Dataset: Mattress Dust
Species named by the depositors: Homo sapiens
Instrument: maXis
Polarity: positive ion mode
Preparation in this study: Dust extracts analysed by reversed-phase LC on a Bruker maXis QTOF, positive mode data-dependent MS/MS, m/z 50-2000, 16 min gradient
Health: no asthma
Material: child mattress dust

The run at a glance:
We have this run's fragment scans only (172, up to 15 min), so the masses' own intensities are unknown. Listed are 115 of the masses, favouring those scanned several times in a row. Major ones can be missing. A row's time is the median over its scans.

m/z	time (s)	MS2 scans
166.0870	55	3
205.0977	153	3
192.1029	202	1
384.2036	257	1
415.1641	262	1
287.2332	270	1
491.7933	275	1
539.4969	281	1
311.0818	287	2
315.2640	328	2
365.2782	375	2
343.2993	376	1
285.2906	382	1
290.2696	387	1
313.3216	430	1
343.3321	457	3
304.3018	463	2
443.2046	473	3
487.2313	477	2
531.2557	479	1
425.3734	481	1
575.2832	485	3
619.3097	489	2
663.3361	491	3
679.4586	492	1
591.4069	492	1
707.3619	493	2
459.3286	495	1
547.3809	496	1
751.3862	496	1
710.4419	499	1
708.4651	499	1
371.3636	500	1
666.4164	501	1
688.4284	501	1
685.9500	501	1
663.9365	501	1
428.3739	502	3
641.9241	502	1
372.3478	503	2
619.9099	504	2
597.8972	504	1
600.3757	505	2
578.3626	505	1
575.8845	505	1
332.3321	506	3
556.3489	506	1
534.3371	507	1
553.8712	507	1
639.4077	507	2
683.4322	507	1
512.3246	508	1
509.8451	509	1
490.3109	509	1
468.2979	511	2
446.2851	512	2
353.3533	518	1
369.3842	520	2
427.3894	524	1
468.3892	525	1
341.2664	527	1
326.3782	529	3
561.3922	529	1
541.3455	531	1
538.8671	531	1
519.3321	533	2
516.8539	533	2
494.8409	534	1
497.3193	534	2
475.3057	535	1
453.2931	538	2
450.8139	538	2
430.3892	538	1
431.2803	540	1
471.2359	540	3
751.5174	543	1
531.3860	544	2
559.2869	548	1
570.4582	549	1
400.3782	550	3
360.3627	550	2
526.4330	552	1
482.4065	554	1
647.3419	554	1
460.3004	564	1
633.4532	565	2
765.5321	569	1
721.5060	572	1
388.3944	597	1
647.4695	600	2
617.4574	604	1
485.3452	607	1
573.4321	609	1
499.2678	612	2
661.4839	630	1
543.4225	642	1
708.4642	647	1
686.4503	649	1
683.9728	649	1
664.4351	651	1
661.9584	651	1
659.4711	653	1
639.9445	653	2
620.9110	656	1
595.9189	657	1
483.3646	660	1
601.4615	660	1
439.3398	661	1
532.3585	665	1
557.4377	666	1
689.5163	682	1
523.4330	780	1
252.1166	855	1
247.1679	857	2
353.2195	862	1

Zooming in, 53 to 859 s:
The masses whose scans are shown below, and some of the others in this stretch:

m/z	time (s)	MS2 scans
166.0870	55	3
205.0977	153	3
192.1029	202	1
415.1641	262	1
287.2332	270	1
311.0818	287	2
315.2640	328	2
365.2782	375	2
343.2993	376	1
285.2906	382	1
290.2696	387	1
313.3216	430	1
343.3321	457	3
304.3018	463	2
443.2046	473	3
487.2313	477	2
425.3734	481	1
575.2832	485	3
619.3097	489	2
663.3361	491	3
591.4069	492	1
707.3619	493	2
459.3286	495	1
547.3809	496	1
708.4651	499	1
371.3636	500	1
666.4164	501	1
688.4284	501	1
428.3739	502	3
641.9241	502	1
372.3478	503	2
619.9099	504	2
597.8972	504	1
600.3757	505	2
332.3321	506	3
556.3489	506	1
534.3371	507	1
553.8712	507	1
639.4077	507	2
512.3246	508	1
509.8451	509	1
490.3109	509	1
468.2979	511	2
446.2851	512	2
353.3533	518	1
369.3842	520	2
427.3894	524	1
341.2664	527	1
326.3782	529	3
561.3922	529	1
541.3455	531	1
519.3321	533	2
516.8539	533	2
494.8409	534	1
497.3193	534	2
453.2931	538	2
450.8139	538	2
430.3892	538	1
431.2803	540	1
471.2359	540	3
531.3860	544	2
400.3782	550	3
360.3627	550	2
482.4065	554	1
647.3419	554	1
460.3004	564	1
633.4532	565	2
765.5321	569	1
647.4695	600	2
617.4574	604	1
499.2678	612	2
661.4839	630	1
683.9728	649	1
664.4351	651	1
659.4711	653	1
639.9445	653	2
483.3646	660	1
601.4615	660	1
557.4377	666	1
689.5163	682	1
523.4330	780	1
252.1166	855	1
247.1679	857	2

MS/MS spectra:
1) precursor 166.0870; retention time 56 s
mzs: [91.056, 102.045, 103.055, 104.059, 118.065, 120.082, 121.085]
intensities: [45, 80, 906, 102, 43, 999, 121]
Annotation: Tentatively Phenylalanine, NC(Cc1ccccc1)C(=O)O or a related isomer (C9H11NO2, [M+H]+).
Structure candidates for C9H11NO2 [M+H]+, most likely first: 0.36 Phenylalanine, NC(Cc1ccccc1)C(=O)O | 0.64 not listed
Peaks: m/z 103.055 C8H7+ (CH5NO2 lost) | m/z 118.065 C8H8N+ (CH4O2 lost) | m/z 120.082 C8H10N+ (CH2O2 lost)

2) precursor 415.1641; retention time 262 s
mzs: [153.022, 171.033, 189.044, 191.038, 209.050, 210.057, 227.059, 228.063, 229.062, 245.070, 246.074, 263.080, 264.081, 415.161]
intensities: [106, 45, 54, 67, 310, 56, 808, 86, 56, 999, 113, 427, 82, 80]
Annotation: Ranked ion formulas (unconfirmed): C17H27N4O6S+, score 0.09.

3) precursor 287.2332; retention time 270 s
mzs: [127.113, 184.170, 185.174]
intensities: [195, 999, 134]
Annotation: [M+H]+ of C15H30N2O3, probably carboxymethyl-dimethyl-[3-(octanoylamino)propyl]azanium, CCCCCCCC(=O)NCCC[N+](C)(C)CC(=O)[O-].
Structure candidates for C15H30N2O3 [M+H]+, most likely first: 0.82 carboxymethyl-dimethyl-[3-(octanoylamino)propyl]azanium, CCCCCCCC(=O)NCCC[N+](C)(C)CC(=O)[O-] | 0.18 not listed
Peaks: m/z 127.113 C8H15O+ from *C(=O)CCCCCCC | m/z 184.170 C11H22NO+ from *CCCNC(=O)CCCCCCC

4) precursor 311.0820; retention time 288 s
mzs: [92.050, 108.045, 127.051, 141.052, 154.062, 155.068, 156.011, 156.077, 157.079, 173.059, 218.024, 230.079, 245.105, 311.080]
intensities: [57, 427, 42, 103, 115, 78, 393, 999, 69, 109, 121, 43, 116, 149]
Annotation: [M+H]+ of C12H14N4O4S, probably Sulfadimethoxine, COc1cc(NS(=O)(=O)c2ccc(N)cc2)nc(OC)n1.
Structure candidates for C12H14N4O4S [M+H]+, most likely first: 0.78 Sulfadimethoxine, COc1cc(NS(=O)(=O)c2ccc(N)cc2)nc(OC)n1 | 0.09 sulphamoprine, COc1cc(OC)nc(NS(=O)(=O)c2ccc(N)cc2)n1 | 0.05 Sulfadoxine, COc1ncnc(NS(=O)(=O)c2ccc(N)cc2)c1OC | 0.08 not listed
Peaks: m/z 92.050 C6H6N+ from *c1ccc(N)cc1 | m/z 108.045 C6H6NO+ | m/z 127.051 C5H7N2O2+ (C7H8N2O2S lost) | m/z 154.062 C6H8N3O2+ from *Nc1cc(OC)nc(OC)n1 | m/z 156.011 C6H6NO2S+ from *S(=O)(=O)c1ccc(N)cc1 | m/z 156.077 C6H10N3O2+ from *Nc1cc(OC)nc(OC)n1 | m/z 218.024 C6H8N3O4S+ from *S(=O)(=O)Nc1cc(OC)nc(OC)n1 | m/z 245.105 C12H13N4O2+ (H2O2S lost) | m/z 311.080 precursor

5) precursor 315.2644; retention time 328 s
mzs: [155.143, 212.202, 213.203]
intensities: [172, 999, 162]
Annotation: [M+H]+ of C17H34N2O3; best candidate, uncertain: 2-[3-(decanoylamino)propyl-dimethylazaniumyl]acetate, CCCCCCCCCC(=O)NCCC[N+](C)(C)CC(=O)[O-].
Structure candidates for C17H34N2O3 [M+H]+, most likely first: 0.54 2-[3-(decanoylamino)propyl-dimethylazaniumyl]acetate, CCCCCCCCCC(=O)NCCC[N+](C)(C)CC(=O)[O-] | 0.46 not listed
Peaks: m/z 155.143 C10H19O+ (C7H16N2O2 lost) | m/z 212.202 C13H26NO+ (C4H9NO2 lost)

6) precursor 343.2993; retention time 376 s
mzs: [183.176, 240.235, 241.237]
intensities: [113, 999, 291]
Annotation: Composition C19H39N2O3+; not identified further. This ion alone may not settle the call. Much of the strong signal is not assigned to this ion.

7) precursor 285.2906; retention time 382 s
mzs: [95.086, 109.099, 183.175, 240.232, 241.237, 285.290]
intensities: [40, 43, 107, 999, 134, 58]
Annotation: [M+H]+ of C17H36N2O; probably N-[3-(Dimethylamino)propyl]dodecanamide, CCCCCCCCCCCC(=O)NCCCN(C)C or a near isomer.
Peaks: m/z 95.086 C7H11+ | m/z 183.175 C12H23O+ (C5H14N2 lost) | m/z 240.232 C15H30NO+ (C2H7N lost) | m/z 285.290 precursor

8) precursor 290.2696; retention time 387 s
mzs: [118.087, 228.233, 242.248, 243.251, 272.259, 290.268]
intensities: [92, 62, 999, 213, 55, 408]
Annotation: Likely formula C16H35NO3 ([M+H]+, ion C16H36NO3+).
Structure candidates for C16H35NO3 [M+H]+, most likely first: 0.46 N,N-bis(2-hydroxyethyl)dodecan-1-amine oxide, CCCCCCCCCCCC[N+]([O-])(CCO)CCO | 0.54 not listed
Peaks: m/z 118.087 C5H12NO2+ (C11H24O lost) | m/z 228.233 C14H30NO+ (C2H6O2 lost) | m/z 242.248 C15H32NO+ (CH4O2 lost) | m/z 272.259 C16H34NO2+ (H2O lost) | m/z 290.268 precursor

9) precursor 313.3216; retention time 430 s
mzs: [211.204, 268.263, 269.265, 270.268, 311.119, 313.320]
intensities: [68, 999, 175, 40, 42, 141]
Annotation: [M+H]+ of C19H40N2O; probably N-[3-(dimethylamino)propyl]tetradecanamide, CCCCCCCCCCCCCC(=O)NCCCN(C)C or a near isomer.
Peaks: m/z 211.204 C14H27O+ (C5H14N2 lost) | m/z 268.263 C17H34NO+ (C2H7N lost) | m/z 313.320 precursor

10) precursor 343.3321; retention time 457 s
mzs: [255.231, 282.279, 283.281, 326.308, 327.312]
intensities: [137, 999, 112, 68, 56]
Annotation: Likely formula C20H42N2O2 ([M+H]+, ion C20H43N2O2+).
Peaks: m/z 255.231 C16H31O2+ (C4H12N2 lost) | m/z 282.279 C18H36NO+ (C2H7NO lost) | m/z 326.308 C20H40NO2+ (NH3 lost)

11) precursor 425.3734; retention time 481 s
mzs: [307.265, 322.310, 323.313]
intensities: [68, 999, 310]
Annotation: [M+H]+ of C25H48N2O3; probably CCCCCCCCC=CCCCCCCCC(=O)NCCC[N+](C)(C)CC(=O)[O-] or a near isomer.
Peaks: m/z 307.265 C20H35O2+ (C5H14N2O lost) | m/z 322.310 C21H40NO+ (C4H9NO2 lost)

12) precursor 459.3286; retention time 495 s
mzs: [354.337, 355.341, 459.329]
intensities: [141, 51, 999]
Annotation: Tentative composition C25H47O7+. This ion alone may not settle the call.

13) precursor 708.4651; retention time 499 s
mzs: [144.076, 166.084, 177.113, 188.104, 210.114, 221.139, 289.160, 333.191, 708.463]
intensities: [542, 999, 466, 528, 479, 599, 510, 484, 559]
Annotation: Tentative composition C34H68NaO13+. The selected precursor is its M+1 isotope peak.

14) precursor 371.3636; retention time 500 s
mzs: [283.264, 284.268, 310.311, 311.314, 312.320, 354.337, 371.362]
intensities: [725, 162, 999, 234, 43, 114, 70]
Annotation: Likely formula C22H46N2O2 ([M+H]+, ion C22H47N2O2+).
Peaks: m/z 283.264 C18H35O2+ (C4H12N2 lost) | m/z 310.311 C20H40NO+ (C2H7NO lost) | m/z 354.337 C22H44NO2+ (NH3 lost) | m/z 371.362 precursor

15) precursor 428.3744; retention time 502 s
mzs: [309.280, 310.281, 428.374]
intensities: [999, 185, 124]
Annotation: Tentatively CCCCCCCCC=CCCCCCCCC(=O)OCC[N+](C)(CCO)CCO or a related isomer (C25H50NO4, [M]+).
Peaks: m/z 309.280 C20H37O2+ (C5H13NO2 lost) | m/z 428.374 precursor

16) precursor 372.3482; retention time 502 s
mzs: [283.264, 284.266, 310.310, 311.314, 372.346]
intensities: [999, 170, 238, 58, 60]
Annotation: Likely formula C22H45NO3 ([M+H]+, ion C22H46NO3+).
Structure candidates for C22H46NO3 [M]+, most likely first: 0.11 2-hexadecanoyloxyethyl-(2-hydroxyethyl)-dimethylazanium, CCCCCCCCCCCCCCCC(=O)OCC[N+](C)(C)CCO | 0.89 not listed
Peaks: m/z 283.264 C18H35O2+ (C4H11NO lost) | m/z 310.310 C20H40NO+ (C2H6O2 lost) | m/z 372.346 precursor

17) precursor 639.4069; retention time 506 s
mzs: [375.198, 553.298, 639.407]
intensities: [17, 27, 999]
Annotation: Tentative composition C35H59O10+. This scan alone may not settle the call.
Structure candidates for C35H58O10 [M+H]+, most likely first: 0.12 CCCCCCC1C(=O)OC(C)C(O)C=CC=CC=CC=CC=C(C)C(O)CC(O)CC(O)CC(O)CC(O)CC(O)CC1O | 0.88 not listed
Peaks: m/z 375.198 C18H31O8+ | m/z 553.298 C29H45O10+ (C6H14 lost) | m/z 639.407 precursor

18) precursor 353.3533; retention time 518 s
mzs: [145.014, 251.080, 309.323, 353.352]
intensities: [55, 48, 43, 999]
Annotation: Tentative composition C22H45N2O+. This scan alone may not settle the call.

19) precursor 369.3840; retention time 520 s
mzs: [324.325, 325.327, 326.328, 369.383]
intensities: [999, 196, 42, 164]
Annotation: [M+H]+ of C23H48N2O; probably Stearamidopropyl dimethylamine, CCCCCCCCCCCCCCCCCC(=O)NCCCN(C)C or a near isomer.
Peaks: m/z 324.325 C21H42NO+ (C2H7N lost) | m/z 369.383 precursor

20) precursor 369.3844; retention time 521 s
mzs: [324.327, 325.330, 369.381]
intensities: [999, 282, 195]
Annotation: [M+H]+ of C23H48N2O; probably Stearamidopropyl dimethylamine, CCCCCCCCCCCCCCCCCC(=O)NCCCN(C)C or a near isomer.
Peaks: m/z 324.327 C21H42NO+ (C2H7N lost) | m/z 369.381 precursor

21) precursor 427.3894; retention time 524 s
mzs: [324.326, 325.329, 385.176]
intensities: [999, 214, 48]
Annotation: Tentatively carboxymethyl-dimethyl-[3-(octadecanoylamino)propyl]azanium, CCCCCCCCCCCCCCCCCC(=O)NCCC[N+](C)(C)CC(=O)[O-] or a related isomer (C25H50N2O3, [M+H]+).
Peaks: m/z 324.326 C21H42NO+ (C4H9NO2 lost)

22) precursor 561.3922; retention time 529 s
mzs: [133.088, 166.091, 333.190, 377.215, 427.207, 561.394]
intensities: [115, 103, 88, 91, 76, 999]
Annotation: Tentative composition C28H58NaO9+. This scan alone may not settle the call.

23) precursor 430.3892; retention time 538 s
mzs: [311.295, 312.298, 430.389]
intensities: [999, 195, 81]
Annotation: Tentatively bis(2-hydroxyethyl)-methyl-(2-octadecanoyloxyethyl)azanium, CCCCCCCCCCCCCCCCCC(=O)OCC[N+](C)(CCO)CCO or a related isomer (C25H52NO4, [M]+).
Peaks: m/z 311.295 C20H39O2+ (C5H13NO2 lost) | m/z 430.389 precursor

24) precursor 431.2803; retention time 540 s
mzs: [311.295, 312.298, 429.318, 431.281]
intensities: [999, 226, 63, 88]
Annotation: Composition C26H39O5+; not identified further. This scan alone may not settle the call.

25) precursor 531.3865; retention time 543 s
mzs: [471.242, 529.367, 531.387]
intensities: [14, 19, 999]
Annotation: Tentative composition C27H56NaO8+. This ion alone may not settle the call.

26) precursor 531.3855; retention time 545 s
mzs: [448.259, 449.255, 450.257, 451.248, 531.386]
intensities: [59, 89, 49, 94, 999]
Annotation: Composition C27H56NaO8+; not identified further. This ion alone may not settle the call.

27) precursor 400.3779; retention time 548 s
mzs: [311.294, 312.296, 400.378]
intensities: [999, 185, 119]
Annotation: Tentatively 2-hydroxyethyl-dimethyl-(2-octadecanoyloxyethyl)azanium, CCCCCCCCCCCCCCCCCC(=O)OCC[N+](C)(C)CCO or a related isomer (C24H50NO3, [M]+).
Peaks: m/z 311.294 C20H39O2+ (C4H11NO lost) | m/z 400.378 precursor

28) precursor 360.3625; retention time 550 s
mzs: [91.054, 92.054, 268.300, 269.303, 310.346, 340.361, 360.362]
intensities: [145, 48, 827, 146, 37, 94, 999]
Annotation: [M]+ of C25H46N; probably Cetalkonium, CCCCCCCCCCCCCCCC[N+](C)(C)Cc1ccccc1 or a near isomer.
Peaks: m/z 91.054 C7H7+ | m/z 268.300 C18H38N+ (C7H8 lost) | m/z 310.346 C21H44N+ (C4H2 lost) | m/z 360.362 precursor

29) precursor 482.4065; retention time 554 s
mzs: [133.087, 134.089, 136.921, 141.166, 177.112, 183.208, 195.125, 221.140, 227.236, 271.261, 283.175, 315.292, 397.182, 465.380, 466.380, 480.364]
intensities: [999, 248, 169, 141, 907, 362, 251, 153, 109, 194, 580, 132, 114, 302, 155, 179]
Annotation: Composition C25H56NO7+; not identified further. Likely class: Organooxygen compounds. This scan alone may not settle the call.
Peaks: m/z 227.236 C15H31O+ | m/z 283.175 C12H27O7+ (C13H29N lost) | m/z 465.380 C25H53O7+ (NH3 lost)

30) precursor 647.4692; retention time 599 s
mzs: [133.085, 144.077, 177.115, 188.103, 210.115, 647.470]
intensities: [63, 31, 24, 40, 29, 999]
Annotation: Likely formula C33H68O10 ([M+Na]+, ion C33H68NaO10+). This scan alone may not settle the call.
Structure candidates for C33H68O10 [M+Na]+, most likely first: 0.17 CCCCCCCCCCCCCCCOCCOCCOCCOCCOCCOCCOCCOCCOCCO | 0.07 CCCCCCCCCCCCOCC(C)OCC(C)OCC(C)OCCOCCOCCOCCOCCOCCO | 0.06 CCCCCCCCCCCCCOCCOCCOCCOCCOCCOCCOCCOCCOCCOCC | 0.70 not listed
Peaks: m/z 133.085 C6H13O3+ | m/z 647.470 precursor

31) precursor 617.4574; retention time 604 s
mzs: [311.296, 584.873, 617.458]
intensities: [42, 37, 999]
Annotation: Tentatively CCCCCCCCCCCCCCCCOCCOCCOCCOCCOCCOCCOCCOCCO or a related isomer (C32H66O9, [M+Na]+). This ion alone may not settle the call.
Peaks: m/z 311.296 C20H39O2+ | m/z 617.458 precursor

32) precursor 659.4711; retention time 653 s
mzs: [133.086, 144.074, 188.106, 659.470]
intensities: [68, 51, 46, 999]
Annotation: Tentatively CCCCCCCCCCCCCCCCCC(=O)OCCOCCOCCOCCOCCOCCOCCOCCO or a related isomer (C34H68O10, [M+Na]+). This scan alone may not settle the call.

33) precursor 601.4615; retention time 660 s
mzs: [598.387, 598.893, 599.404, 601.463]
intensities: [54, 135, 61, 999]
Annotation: Tentative composition C32H66NaO8+. This ion alone may not settle the call.

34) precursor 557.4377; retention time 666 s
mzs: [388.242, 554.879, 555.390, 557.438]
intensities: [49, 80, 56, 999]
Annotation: Composition C30H62NaO7+; not identified further. This ion alone may not settle the call.

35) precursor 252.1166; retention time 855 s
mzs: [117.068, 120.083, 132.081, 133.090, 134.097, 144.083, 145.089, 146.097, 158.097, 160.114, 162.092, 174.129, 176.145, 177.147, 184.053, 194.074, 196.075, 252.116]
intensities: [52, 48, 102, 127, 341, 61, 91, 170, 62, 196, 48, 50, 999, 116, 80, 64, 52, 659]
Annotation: Ranked ion formulas (unconfirmed): C12H18N3OS+, score 0.31.

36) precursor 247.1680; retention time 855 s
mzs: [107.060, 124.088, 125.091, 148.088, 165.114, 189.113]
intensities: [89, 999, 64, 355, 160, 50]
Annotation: Tentative composition C12H19N6+.
Peaks: m/z 107.060 C6H7N2+ (C6H12N4 lost) | m/z 124.088 C6H10N3+ (C6H9N3 lost) | m/z 148.088 C8H10N3+ (C4H9N3 lost) | m/z 165.114 C8H13N4+ (C4H6N2 lost) | m/z 189.113 C10H13N4+ (C2H6N2 lost)

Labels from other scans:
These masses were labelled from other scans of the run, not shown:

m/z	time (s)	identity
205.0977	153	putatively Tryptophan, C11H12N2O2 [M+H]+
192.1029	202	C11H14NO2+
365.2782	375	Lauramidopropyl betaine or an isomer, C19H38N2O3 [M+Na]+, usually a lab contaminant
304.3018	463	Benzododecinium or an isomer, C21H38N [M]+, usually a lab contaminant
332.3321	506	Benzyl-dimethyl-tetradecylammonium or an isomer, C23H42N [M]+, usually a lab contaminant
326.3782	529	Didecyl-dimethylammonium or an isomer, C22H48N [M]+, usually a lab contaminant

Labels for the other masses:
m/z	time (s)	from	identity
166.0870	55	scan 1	tentatively Phenylalanine or an isomer, C9H11NO2 [M+H]+
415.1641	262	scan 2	unlabelled
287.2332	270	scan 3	likely carboxymethyl-dimethyl-[3-(octanoylamino)propyl]azanium, C15H30N2O3 [M+H]+, usually a lab contaminant
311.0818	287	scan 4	likely Sulfadimethoxine, C12H14N4O4S [M+H]+, often an added standard
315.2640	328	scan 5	tentatively 2-[3-(decanoylamino)propyl-dimethylazaniumyl]acetate, C17H34N2O3 [M+H]+, usually a lab contaminant
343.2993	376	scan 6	probably C19H39N2O3+ (the spectrum may be mixed)
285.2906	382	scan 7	likely N-[3-(Dimethylamino)propyl]dodecanamide or an isomer, C17H36N2O [M+H]+, usually a lab contaminant
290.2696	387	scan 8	probably C16H35NO3 [M+H]+
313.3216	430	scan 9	likely N-[3-(dimethylamino)propyl]tetradecanamide or an isomer, C19H40N2O [M+H]+, usually a lab contaminant
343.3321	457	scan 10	probably C20H42N2O2 [M+H]+
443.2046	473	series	probably a PEG-type polymer or detergent, in a series with steps of C2H4O
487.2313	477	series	probably a PEG-type polymer or detergent, in a series with steps of C2H4O
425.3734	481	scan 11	likely CCCCCCCCC=CCCCCCCCC(=O)NCCC[N+](C)(C)CC(=O)[O-] or an isomer, C25H48N2O3 [M+H]+, usually a lab contaminant
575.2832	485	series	probably a PEG-type polymer or detergent, in a series with steps of C2H4O
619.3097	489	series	probably a PEG-type polymer or detergent, in a series with steps of C2H4O
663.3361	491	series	probably a PEG-type polymer or detergent, in a series with steps of C2H4O
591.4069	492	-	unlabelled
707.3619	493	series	probably a PEG-type polymer or detergent, in a series with steps of C2H4O
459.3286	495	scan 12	tentatively C25H47O7+
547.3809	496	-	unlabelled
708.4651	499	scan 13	perhaps an isotope peak of C34H68NaO13+
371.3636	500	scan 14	probably C22H46N2O2 [M+H]+
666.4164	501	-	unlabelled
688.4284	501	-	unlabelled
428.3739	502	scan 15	tentatively CCCCCCCCC=CCCCCCCCC(=O)OCC[N+](C)(CCO)CCO or an isomer, C25H50NO4 [M]+, usually a lab contaminant
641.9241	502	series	probably a PEG-type polymer or detergent, in a series with steps of C2H4O
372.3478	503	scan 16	probably C22H45NO3 [M+H]+
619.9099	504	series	probably a PEG-type polymer or detergent, in a series with steps of C2H4O
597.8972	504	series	probably a PEG-type polymer or detergent, in a series with steps of C2H4O
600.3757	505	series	probably a PEG-type polymer or detergent, in a series with steps of C2H4O
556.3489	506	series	probably a PEG-type polymer or detergent, in a series with steps of C2H4O
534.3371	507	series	probably a PEG-type polymer or detergent, in a series with steps of C2H4O
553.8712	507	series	probably a PEG-type polymer or detergent, in a series with steps of C2H4O
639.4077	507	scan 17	tentatively C35H59O10+
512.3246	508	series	probably a PEG-type polymer or detergent, in a series with steps of C2H4O
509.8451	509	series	probably a PEG-type polymer or detergent, in a series with steps of C2H4O
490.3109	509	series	probably a PEG-type polymer or detergent, in a series with steps of C2H4O
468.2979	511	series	probably a PEG-type polymer or detergent, in a series with steps of C2H4O
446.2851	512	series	probably a PEG-type polymer or detergent, in a series with steps of C2H4O
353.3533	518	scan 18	tentatively C22H45N2O+
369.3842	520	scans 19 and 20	likely Stearamidopropyl dimethylamine or an isomer, C23H48N2O [M+H]+, usually a lab contaminant
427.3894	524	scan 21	tentatively carboxymethyl-dimethyl-[3-(octadecanoylamino)propyl]azanium or an isomer, C25H50N2O3 [M+H]+, usually a lab contaminant
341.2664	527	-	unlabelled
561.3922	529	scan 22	tentatively C28H58NaO9+
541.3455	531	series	probably a PEG-type polymer or detergent, in a series with steps of C2H4O
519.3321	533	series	probably a PEG-type polymer or detergent, in a series with steps of C2H4O
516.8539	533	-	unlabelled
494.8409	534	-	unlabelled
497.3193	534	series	probably a PEG-type polymer or detergent, in a series with steps of C2H4O
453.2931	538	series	probably a PEG-type polymer or detergent, in a series with steps of C2H4O
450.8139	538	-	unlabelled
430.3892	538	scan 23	tentatively bis(2-hydroxyethyl)-methyl-(2-octadecanoyloxyethyl)azanium or an isomer, C25H52NO4 [M]+, usually a lab contaminant
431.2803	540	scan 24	probably C26H39O5+, in a PEG-type series, so probably a contaminant
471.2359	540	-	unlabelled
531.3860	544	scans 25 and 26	tentatively C27H56NaO8+
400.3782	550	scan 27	tentatively 2-hydroxyethyl-dimethyl-(2-octadecanoyloxyethyl)azanium or an isomer, C24H50NO3 [M]+, usually a lab contaminant
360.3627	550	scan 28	likely Cetalkonium or an isomer, C25H46N [M]+, usually a lab contaminant
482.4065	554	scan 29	probably C25H56NO7+
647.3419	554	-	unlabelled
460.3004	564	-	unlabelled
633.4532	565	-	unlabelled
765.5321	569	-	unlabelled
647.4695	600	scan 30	probably C33H68O10 [M+Na]+
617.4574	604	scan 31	tentatively CCCCCCCCCCCCCCCCOCCOCCOCCOCCOCCOCCOCCOCCO or an isomer, C32H66O9 [M+Na]+, usually a lab contaminant
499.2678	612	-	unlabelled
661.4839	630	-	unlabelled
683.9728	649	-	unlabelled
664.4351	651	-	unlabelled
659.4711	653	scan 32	tentatively CCCCCCCCCCCCCCCCCC(=O)OCCOCCOCCOCCOCCOCCOCCOCCO or an isomer, C34H68O10 [M+Na]+, usually a lab contaminant
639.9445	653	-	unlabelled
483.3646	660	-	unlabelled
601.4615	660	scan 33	tentatively C32H66NaO8+
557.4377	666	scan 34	probably C30H62NaO7+
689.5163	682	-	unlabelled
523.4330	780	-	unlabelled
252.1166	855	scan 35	unlabelled
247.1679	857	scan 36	tentatively C12H19N6+